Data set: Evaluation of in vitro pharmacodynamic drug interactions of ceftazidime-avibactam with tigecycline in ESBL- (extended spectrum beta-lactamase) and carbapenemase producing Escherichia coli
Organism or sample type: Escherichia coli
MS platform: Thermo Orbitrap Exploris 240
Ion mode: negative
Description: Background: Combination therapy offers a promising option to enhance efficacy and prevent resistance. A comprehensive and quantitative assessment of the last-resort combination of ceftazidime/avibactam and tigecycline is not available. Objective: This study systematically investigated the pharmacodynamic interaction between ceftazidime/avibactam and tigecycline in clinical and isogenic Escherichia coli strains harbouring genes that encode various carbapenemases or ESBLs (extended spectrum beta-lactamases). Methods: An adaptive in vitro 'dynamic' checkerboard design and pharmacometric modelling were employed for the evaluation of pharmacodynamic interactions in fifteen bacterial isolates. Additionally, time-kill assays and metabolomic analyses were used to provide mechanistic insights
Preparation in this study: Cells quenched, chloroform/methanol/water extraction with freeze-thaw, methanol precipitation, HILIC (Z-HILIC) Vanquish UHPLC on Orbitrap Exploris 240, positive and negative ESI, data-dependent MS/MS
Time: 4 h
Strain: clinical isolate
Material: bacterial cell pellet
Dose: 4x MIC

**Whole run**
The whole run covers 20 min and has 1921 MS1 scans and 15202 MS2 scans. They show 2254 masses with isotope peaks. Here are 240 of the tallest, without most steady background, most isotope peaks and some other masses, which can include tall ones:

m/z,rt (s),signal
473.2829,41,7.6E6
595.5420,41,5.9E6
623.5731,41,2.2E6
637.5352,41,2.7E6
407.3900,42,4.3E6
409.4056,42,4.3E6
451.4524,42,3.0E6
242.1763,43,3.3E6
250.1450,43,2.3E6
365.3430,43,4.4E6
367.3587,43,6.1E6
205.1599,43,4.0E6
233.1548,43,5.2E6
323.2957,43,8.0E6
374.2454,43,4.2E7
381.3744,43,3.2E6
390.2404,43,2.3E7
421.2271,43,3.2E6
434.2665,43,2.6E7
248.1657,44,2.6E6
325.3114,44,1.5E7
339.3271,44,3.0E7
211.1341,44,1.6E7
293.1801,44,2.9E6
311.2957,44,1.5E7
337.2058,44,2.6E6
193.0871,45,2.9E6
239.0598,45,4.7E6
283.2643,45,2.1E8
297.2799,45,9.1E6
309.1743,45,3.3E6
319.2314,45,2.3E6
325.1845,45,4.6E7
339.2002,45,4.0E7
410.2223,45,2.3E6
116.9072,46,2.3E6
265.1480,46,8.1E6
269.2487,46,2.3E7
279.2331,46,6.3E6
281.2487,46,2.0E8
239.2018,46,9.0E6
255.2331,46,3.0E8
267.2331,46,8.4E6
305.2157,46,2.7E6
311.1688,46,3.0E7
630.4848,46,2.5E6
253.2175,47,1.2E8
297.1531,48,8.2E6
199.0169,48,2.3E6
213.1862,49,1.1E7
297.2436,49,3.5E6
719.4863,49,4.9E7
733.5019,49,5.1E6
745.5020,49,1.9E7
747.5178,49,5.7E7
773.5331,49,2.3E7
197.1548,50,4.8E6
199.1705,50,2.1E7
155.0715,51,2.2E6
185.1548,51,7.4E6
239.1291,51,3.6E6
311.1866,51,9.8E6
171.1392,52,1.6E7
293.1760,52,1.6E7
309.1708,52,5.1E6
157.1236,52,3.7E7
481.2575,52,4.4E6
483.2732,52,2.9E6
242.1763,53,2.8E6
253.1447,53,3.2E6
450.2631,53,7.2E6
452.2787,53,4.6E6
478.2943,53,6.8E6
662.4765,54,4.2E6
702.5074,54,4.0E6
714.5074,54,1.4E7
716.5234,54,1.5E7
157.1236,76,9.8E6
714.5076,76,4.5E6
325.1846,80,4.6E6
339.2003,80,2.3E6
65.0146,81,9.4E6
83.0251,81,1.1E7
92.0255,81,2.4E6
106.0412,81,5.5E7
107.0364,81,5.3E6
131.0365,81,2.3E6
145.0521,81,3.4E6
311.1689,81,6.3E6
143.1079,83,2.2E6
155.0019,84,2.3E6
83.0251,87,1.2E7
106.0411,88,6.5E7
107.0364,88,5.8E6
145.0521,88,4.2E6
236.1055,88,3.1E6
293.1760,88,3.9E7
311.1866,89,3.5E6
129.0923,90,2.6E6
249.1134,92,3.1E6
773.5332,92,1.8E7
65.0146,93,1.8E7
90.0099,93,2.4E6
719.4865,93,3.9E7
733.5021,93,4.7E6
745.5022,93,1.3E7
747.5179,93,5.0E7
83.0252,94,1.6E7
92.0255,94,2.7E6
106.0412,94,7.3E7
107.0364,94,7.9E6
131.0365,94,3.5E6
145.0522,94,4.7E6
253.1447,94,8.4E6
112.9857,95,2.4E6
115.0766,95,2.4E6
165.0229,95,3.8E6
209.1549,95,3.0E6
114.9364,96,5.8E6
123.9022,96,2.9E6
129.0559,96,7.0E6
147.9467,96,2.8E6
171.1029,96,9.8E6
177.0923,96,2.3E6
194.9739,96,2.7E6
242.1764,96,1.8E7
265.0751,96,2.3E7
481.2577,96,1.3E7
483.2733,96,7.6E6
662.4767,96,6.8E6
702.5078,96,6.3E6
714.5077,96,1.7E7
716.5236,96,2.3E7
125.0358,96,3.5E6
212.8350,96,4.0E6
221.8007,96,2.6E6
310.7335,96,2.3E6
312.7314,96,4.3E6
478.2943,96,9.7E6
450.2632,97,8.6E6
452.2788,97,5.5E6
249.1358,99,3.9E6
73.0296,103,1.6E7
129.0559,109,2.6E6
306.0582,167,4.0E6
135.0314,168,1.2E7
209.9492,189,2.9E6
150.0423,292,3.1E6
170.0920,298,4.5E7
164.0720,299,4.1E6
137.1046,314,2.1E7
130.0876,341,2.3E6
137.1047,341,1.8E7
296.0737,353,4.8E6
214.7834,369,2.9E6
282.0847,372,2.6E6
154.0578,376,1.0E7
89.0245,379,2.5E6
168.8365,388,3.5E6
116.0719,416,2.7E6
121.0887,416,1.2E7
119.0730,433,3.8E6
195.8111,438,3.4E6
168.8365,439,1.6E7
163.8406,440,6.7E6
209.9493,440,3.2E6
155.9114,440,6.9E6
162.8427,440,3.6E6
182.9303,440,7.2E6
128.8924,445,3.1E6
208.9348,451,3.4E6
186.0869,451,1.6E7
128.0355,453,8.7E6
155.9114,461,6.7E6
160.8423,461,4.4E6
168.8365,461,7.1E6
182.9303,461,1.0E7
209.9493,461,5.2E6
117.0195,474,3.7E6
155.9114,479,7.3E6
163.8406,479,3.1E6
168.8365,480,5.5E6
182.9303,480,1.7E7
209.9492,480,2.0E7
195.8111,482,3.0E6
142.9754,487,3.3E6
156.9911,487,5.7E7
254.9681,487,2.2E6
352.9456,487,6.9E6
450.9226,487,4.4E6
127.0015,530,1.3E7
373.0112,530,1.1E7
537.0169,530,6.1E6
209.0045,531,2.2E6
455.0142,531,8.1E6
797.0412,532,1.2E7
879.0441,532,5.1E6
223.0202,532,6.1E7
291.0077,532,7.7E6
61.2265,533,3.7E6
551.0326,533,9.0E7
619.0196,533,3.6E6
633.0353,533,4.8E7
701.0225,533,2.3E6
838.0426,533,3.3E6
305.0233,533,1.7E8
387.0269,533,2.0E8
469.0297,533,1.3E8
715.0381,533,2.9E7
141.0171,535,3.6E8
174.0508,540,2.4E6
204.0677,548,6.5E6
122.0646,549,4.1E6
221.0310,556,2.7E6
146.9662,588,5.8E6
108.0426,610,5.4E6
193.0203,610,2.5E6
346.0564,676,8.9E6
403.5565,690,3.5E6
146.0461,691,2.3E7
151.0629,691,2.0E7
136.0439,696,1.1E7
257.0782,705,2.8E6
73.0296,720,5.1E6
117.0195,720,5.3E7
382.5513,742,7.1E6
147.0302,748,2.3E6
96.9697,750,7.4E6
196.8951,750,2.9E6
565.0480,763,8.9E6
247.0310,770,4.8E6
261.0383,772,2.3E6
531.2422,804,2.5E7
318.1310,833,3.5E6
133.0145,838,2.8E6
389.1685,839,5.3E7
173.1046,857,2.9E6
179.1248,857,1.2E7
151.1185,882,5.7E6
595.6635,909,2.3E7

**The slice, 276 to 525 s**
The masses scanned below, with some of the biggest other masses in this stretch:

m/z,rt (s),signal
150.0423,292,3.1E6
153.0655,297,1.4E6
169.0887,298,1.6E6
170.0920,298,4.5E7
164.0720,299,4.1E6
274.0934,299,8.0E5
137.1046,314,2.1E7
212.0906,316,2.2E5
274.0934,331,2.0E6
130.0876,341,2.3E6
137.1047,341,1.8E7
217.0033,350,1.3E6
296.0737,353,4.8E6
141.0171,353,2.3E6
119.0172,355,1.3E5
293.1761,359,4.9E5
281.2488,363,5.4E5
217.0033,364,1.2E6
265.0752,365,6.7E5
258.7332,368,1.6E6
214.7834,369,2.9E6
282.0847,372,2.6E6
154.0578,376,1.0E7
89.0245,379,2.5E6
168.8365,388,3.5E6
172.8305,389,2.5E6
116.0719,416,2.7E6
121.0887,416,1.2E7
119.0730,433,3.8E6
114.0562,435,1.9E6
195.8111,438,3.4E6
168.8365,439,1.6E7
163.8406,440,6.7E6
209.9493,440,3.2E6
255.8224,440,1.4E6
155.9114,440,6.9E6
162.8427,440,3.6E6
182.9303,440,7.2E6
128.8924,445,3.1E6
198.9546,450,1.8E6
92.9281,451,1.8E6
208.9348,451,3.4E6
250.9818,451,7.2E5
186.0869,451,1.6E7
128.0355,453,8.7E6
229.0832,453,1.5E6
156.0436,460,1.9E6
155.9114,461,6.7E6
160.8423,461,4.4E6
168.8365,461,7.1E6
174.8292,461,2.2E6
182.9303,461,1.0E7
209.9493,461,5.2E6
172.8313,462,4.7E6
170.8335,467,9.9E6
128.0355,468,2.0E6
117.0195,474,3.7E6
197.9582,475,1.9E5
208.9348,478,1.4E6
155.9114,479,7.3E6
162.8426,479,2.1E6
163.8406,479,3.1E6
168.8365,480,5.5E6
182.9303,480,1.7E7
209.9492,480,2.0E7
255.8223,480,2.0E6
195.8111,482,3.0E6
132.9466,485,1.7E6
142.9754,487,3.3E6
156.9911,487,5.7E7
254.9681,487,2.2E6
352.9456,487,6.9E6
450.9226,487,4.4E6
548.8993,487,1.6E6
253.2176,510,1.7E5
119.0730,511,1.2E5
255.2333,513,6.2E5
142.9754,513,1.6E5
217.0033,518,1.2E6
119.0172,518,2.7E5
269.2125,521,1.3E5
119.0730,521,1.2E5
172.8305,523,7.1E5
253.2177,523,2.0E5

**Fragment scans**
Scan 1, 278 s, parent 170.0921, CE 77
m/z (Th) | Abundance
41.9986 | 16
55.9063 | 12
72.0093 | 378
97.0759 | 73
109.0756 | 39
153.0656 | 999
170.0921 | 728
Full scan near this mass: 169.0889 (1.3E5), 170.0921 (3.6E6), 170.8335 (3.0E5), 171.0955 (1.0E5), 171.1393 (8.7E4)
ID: Precursor loses NH3 to 153.0656.

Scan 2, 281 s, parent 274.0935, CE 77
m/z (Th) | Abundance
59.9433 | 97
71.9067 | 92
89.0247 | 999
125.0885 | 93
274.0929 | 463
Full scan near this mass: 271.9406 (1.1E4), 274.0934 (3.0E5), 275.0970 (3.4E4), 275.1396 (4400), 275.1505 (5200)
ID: Likely formula C11H17NO7 ([M-H]-, ion C11H16NO7-).
Candidates for C11H17NO7 [M-H]-, with the chance of each: 48% CC(O)=NC1C2OCC(O2)C(O)C1OC(C)C(=O)O; 5% CC(=O)NC1C2COC(O2)C(O)C1OC(C)C(=O)O; 47% something else
Annotated peaks: 89.0247 C3H5O3-; 274.0929 precursor

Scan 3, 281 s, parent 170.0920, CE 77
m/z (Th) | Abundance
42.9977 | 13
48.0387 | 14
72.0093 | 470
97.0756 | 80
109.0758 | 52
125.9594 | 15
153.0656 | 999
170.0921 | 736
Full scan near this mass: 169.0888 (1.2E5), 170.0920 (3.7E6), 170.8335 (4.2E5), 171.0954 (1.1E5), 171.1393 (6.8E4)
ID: Precursor loses NH3 to 153.0656.

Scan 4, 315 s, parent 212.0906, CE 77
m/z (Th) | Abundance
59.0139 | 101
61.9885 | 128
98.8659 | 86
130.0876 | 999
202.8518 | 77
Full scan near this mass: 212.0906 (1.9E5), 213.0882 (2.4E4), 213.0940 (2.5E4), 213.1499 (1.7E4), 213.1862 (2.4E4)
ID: Not annotated.

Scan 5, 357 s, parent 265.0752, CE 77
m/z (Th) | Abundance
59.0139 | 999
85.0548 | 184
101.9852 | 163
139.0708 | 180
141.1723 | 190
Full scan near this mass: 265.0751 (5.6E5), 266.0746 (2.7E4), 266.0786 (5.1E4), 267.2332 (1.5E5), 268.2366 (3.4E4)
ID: Tentative composition C10H17O6S-. This scan alone may not settle the call.
Annotated peaks: 59.0139 C2H3O2-

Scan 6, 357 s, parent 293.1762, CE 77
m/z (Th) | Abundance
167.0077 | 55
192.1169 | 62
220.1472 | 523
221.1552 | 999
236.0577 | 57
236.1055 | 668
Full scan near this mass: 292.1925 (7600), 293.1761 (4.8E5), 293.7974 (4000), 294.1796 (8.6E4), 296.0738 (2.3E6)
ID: Ranked ion formulas (unconfirmed): C17H25O4- 0.89. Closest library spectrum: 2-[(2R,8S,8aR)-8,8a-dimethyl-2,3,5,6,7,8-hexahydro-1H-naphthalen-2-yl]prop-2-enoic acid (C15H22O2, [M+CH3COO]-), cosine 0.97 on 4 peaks; too weak to name it.

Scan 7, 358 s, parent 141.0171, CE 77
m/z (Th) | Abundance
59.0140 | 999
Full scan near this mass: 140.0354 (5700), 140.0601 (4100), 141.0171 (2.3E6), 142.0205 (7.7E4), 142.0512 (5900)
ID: Tentative composition C4H6NaO4-. Another ion of the same compound would help confirm this.
Annotated peaks: 59.0140 C2H3O2- (C2H3NaO2 lost)

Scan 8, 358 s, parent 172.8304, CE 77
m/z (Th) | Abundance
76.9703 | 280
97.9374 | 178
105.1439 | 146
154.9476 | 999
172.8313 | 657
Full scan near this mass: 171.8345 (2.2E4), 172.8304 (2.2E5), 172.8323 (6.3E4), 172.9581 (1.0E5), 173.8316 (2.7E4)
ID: Likely inorganic or metal-containing ion.

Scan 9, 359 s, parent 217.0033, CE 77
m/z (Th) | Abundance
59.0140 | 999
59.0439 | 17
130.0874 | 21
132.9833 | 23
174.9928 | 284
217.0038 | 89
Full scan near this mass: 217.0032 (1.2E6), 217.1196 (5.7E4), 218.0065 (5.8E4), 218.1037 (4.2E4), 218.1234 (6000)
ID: Tentative composition C4H9O8S-. Another ion of the same compound would help confirm this.
Annotated peaks: 59.0140 C2H3O2-; 174.9928 C2H7O7S- (C2H2O lost); 217.0038 precursor

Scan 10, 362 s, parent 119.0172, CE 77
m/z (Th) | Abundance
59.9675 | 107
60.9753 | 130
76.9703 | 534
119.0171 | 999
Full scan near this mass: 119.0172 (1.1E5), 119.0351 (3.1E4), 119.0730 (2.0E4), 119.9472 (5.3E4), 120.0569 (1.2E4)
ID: Tentative composition C4H7O2S-.
Annotated peaks: 60.9753 CHOS- (C3H6O lost); 76.9703 CHO2S- (C3H6 lost); 119.0171 precursor

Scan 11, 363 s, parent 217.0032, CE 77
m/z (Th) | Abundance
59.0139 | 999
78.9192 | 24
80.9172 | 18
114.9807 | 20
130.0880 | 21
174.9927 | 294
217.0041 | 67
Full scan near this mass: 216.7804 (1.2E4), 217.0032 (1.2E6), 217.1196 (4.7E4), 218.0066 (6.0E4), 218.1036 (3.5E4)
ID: Tentative composition C4H9O8S-. Another ion of the same compound would help confirm this.
Annotated peaks: 59.0139 C2H3O2-; 174.9927 C2H7O7S- (C2H2O lost); 217.0041 precursor

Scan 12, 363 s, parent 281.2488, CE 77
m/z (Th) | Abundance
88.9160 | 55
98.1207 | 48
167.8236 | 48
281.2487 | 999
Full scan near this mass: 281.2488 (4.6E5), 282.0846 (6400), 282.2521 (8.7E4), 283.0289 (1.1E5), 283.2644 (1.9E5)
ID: The ion is C18H33O2-.

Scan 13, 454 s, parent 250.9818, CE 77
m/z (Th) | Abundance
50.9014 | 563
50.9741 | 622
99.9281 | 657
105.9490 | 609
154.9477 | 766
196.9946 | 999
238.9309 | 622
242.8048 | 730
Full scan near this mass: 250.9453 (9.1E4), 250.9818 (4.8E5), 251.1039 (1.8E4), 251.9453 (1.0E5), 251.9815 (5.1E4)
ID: Likely inorganic or metal-containing ion.

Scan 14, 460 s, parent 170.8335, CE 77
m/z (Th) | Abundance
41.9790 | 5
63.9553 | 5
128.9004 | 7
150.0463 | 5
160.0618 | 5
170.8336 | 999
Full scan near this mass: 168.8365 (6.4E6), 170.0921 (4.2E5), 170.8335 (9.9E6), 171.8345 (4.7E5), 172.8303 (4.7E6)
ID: Likely inorganic or metal-containing ion.

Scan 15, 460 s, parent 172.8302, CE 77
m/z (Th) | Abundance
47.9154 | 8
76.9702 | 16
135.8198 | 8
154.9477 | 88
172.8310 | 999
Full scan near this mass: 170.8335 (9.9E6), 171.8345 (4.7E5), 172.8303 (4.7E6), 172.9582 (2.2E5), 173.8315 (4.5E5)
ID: Likely inorganic or metal-containing ion.

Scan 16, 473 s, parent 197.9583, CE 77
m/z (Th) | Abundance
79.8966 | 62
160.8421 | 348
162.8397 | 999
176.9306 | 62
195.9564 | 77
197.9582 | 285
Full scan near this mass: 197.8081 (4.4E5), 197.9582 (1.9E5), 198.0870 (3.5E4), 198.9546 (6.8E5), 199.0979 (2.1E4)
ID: Likely inorganic or metal-containing ion. The spectrum may be mixed.

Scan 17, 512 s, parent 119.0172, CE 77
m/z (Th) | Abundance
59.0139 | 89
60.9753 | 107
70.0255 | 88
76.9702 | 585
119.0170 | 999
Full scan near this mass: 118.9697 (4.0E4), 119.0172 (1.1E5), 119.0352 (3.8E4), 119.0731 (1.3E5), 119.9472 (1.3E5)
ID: Tentative composition C4H7O2S-. This scan alone may not settle the call. The spectrum may be mixed.
Annotated peaks: 59.0139 C2H3O2- (C2H4S lost); 60.9753 CHOS- (C3H6O lost); 76.9702 CHO2S- (C3H6 lost); 119.0170 precursor

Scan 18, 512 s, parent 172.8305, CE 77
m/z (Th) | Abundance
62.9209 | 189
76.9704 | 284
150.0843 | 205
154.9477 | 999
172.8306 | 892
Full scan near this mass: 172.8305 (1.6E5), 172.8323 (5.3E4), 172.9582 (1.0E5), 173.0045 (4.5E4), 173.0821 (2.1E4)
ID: Likely inorganic or metal-containing ion. The spectrum may be mixed.

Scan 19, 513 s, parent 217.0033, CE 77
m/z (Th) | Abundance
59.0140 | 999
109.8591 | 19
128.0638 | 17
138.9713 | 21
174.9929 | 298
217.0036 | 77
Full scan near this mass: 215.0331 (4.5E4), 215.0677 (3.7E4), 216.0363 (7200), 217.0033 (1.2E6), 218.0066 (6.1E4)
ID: Precursor loses C2H2O to 174.9929. Ranked ion formulas (unconfirmed): C4H11O6P2- 0.24.

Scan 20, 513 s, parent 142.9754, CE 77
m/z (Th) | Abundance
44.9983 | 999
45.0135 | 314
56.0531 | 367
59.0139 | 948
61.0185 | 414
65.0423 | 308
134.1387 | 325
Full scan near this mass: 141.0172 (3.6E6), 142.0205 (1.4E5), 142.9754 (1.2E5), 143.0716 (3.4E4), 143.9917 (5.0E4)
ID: Probably not a sample metabolite as such: salt cluster ion, C3H4O4K-.

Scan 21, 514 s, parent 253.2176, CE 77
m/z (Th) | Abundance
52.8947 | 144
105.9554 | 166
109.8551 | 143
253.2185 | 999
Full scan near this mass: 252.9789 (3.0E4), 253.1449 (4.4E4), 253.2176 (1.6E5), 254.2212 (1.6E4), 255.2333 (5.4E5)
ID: The ion is C16H29O2-.

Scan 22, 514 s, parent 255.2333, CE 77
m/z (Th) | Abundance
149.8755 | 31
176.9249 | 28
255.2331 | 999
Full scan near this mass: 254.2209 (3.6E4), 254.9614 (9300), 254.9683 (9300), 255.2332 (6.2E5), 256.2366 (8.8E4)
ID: Tentative composition C16H31O2-. This scan alone may not settle the call.

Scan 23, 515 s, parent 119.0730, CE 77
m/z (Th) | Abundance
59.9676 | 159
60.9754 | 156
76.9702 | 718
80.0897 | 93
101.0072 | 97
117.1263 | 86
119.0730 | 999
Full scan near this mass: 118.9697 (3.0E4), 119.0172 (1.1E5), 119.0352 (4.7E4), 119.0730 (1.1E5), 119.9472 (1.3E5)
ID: Likely inorganic or metal-containing ion. The spectrum may be mixed.

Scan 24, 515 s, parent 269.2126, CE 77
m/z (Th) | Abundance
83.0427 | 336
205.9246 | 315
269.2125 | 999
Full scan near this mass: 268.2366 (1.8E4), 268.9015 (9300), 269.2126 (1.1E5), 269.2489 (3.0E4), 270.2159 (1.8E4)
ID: Tentative composition C16H29O3-. This scan alone may not settle the call.

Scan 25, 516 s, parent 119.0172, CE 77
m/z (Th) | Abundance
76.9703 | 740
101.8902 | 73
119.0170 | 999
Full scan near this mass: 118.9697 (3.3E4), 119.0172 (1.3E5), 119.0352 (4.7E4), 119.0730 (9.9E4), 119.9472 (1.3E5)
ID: The ion is C4H7O2S-. This scan alone may not settle the call. The spectrum may be mixed.
Candidates for C4H8O2S [M-H]-, with the chance of each: 26% 4-sulfanylbutanoic acid, O=C(O)CCCS; 74% something else
Annotated peaks: 76.9703 CHO2S- (C3H6 lost); 119.0170 precursor

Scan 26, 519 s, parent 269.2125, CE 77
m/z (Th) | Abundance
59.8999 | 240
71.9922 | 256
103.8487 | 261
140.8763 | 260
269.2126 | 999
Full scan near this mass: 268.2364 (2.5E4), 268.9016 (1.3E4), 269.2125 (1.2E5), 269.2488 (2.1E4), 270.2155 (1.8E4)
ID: Tentative composition C16H29O3-.

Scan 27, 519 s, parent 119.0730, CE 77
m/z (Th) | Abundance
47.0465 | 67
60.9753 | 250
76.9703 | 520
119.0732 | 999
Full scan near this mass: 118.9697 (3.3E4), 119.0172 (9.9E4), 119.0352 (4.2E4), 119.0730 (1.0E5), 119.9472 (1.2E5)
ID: Likely inorganic or metal-containing ion. This scan alone may not settle the call. The spectrum may be mixed.

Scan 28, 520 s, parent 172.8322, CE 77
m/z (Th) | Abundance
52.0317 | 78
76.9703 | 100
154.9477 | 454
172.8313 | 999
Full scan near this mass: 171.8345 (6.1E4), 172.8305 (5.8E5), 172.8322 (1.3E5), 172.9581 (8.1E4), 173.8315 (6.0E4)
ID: Likely inorganic or metal-containing ion. This scan alone may not settle the call.

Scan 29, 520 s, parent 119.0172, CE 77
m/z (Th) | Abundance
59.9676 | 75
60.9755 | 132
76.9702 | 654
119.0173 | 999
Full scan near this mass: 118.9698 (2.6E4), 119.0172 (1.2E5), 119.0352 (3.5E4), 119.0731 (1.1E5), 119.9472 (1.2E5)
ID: Tentative composition C4H7O2S-. Class: Sulfonyls. The spectrum may be mixed.
Annotated peaks: 60.9755 CHOS- (C3H6O lost); 76.9702 CHO2S- (C3H6 lost); 119.0173 precursor

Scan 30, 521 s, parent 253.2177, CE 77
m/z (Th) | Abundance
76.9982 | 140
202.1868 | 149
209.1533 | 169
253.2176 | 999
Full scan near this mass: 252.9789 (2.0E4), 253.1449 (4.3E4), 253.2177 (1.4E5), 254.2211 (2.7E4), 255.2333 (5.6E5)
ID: Likely formula C16H30O2 ([M-H]-, ion C16H29O2-).

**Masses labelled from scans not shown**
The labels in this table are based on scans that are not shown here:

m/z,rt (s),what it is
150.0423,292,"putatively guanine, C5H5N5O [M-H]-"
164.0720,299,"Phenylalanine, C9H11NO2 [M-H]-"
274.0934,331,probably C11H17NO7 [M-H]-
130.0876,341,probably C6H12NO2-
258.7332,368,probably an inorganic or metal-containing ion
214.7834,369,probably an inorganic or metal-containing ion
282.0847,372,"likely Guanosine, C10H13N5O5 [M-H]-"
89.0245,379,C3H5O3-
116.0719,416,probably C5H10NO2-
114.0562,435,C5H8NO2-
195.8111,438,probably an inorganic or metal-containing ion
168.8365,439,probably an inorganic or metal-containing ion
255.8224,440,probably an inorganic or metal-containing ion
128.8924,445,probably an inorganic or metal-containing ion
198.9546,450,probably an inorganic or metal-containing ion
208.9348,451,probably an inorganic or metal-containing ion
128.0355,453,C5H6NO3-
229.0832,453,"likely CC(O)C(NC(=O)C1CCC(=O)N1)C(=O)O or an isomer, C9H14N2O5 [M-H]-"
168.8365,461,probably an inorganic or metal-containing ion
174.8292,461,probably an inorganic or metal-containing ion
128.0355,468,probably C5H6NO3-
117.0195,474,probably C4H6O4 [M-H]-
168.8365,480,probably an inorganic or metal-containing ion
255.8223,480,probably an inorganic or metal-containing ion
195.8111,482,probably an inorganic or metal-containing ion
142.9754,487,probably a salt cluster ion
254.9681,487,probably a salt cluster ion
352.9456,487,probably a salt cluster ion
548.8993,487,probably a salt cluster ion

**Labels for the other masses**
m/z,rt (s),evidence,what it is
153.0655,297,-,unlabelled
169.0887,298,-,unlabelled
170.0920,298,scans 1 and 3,unlabelled
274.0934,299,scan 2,probably C11H17NO7 [M-H]-
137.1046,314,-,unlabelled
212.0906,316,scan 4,unlabelled
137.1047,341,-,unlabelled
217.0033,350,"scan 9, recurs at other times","tentatively C4H9O8S- (perhaps background, or a peak's tail)"
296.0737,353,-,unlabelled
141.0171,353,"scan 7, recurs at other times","tentatively C4H6NaO4- (perhaps background, or a peak's tail)"
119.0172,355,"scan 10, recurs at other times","tentatively C4H7O2S- (perhaps background, or a peak's tail)"
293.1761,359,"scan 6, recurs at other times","unlabelled (perhaps background, or a peak's tail)"
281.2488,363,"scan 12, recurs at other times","probably C18H33O2- (perhaps background, or a peak's tail)"
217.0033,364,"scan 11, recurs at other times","tentatively C4H9O8S- (perhaps background, or a peak's tail)"
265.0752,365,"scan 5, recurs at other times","tentatively C10H17O6S- (perhaps background, or a peak's tail)"
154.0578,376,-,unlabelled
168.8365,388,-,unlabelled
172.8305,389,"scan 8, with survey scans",probably an isotope peak of 170.8335
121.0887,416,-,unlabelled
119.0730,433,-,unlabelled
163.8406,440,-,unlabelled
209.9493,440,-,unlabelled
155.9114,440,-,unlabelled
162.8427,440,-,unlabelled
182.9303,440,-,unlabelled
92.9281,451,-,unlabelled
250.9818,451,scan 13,probably an inorganic or metal-containing ion
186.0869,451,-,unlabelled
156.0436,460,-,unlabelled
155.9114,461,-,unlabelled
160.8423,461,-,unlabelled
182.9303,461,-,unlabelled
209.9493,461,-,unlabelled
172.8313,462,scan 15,probably an inorganic or metal-containing ion
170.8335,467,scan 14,probably an inorganic or metal-containing ion
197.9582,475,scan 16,probably an inorganic or metal-containing ion
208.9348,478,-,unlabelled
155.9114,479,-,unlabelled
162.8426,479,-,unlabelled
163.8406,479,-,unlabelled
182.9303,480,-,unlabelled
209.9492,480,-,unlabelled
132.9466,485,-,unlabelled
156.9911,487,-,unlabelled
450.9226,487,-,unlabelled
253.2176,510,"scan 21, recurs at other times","probably C16H29O2- (perhaps background, or a peak's tail)"
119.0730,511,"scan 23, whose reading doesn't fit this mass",unlabelled
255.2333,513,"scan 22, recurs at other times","tentatively C16H31O2- (perhaps background, or a peak's tail)"
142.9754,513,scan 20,probably a salt cluster ion
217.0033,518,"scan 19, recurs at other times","unlabelled (perhaps background, or a peak's tail)"
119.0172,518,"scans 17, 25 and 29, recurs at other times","tentatively C4H7O2S- (the spectrum may be mixed) (perhaps background, or a peak's tail)"
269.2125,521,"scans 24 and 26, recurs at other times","tentatively C16H29O3- (perhaps background, or a peak's tail)"
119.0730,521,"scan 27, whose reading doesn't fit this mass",unlabelled
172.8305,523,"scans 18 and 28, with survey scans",probably an isotope peak of 170.8335
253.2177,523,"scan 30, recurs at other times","probably C16H30O2 [M-H]- (perhaps background, or a peak's tail)"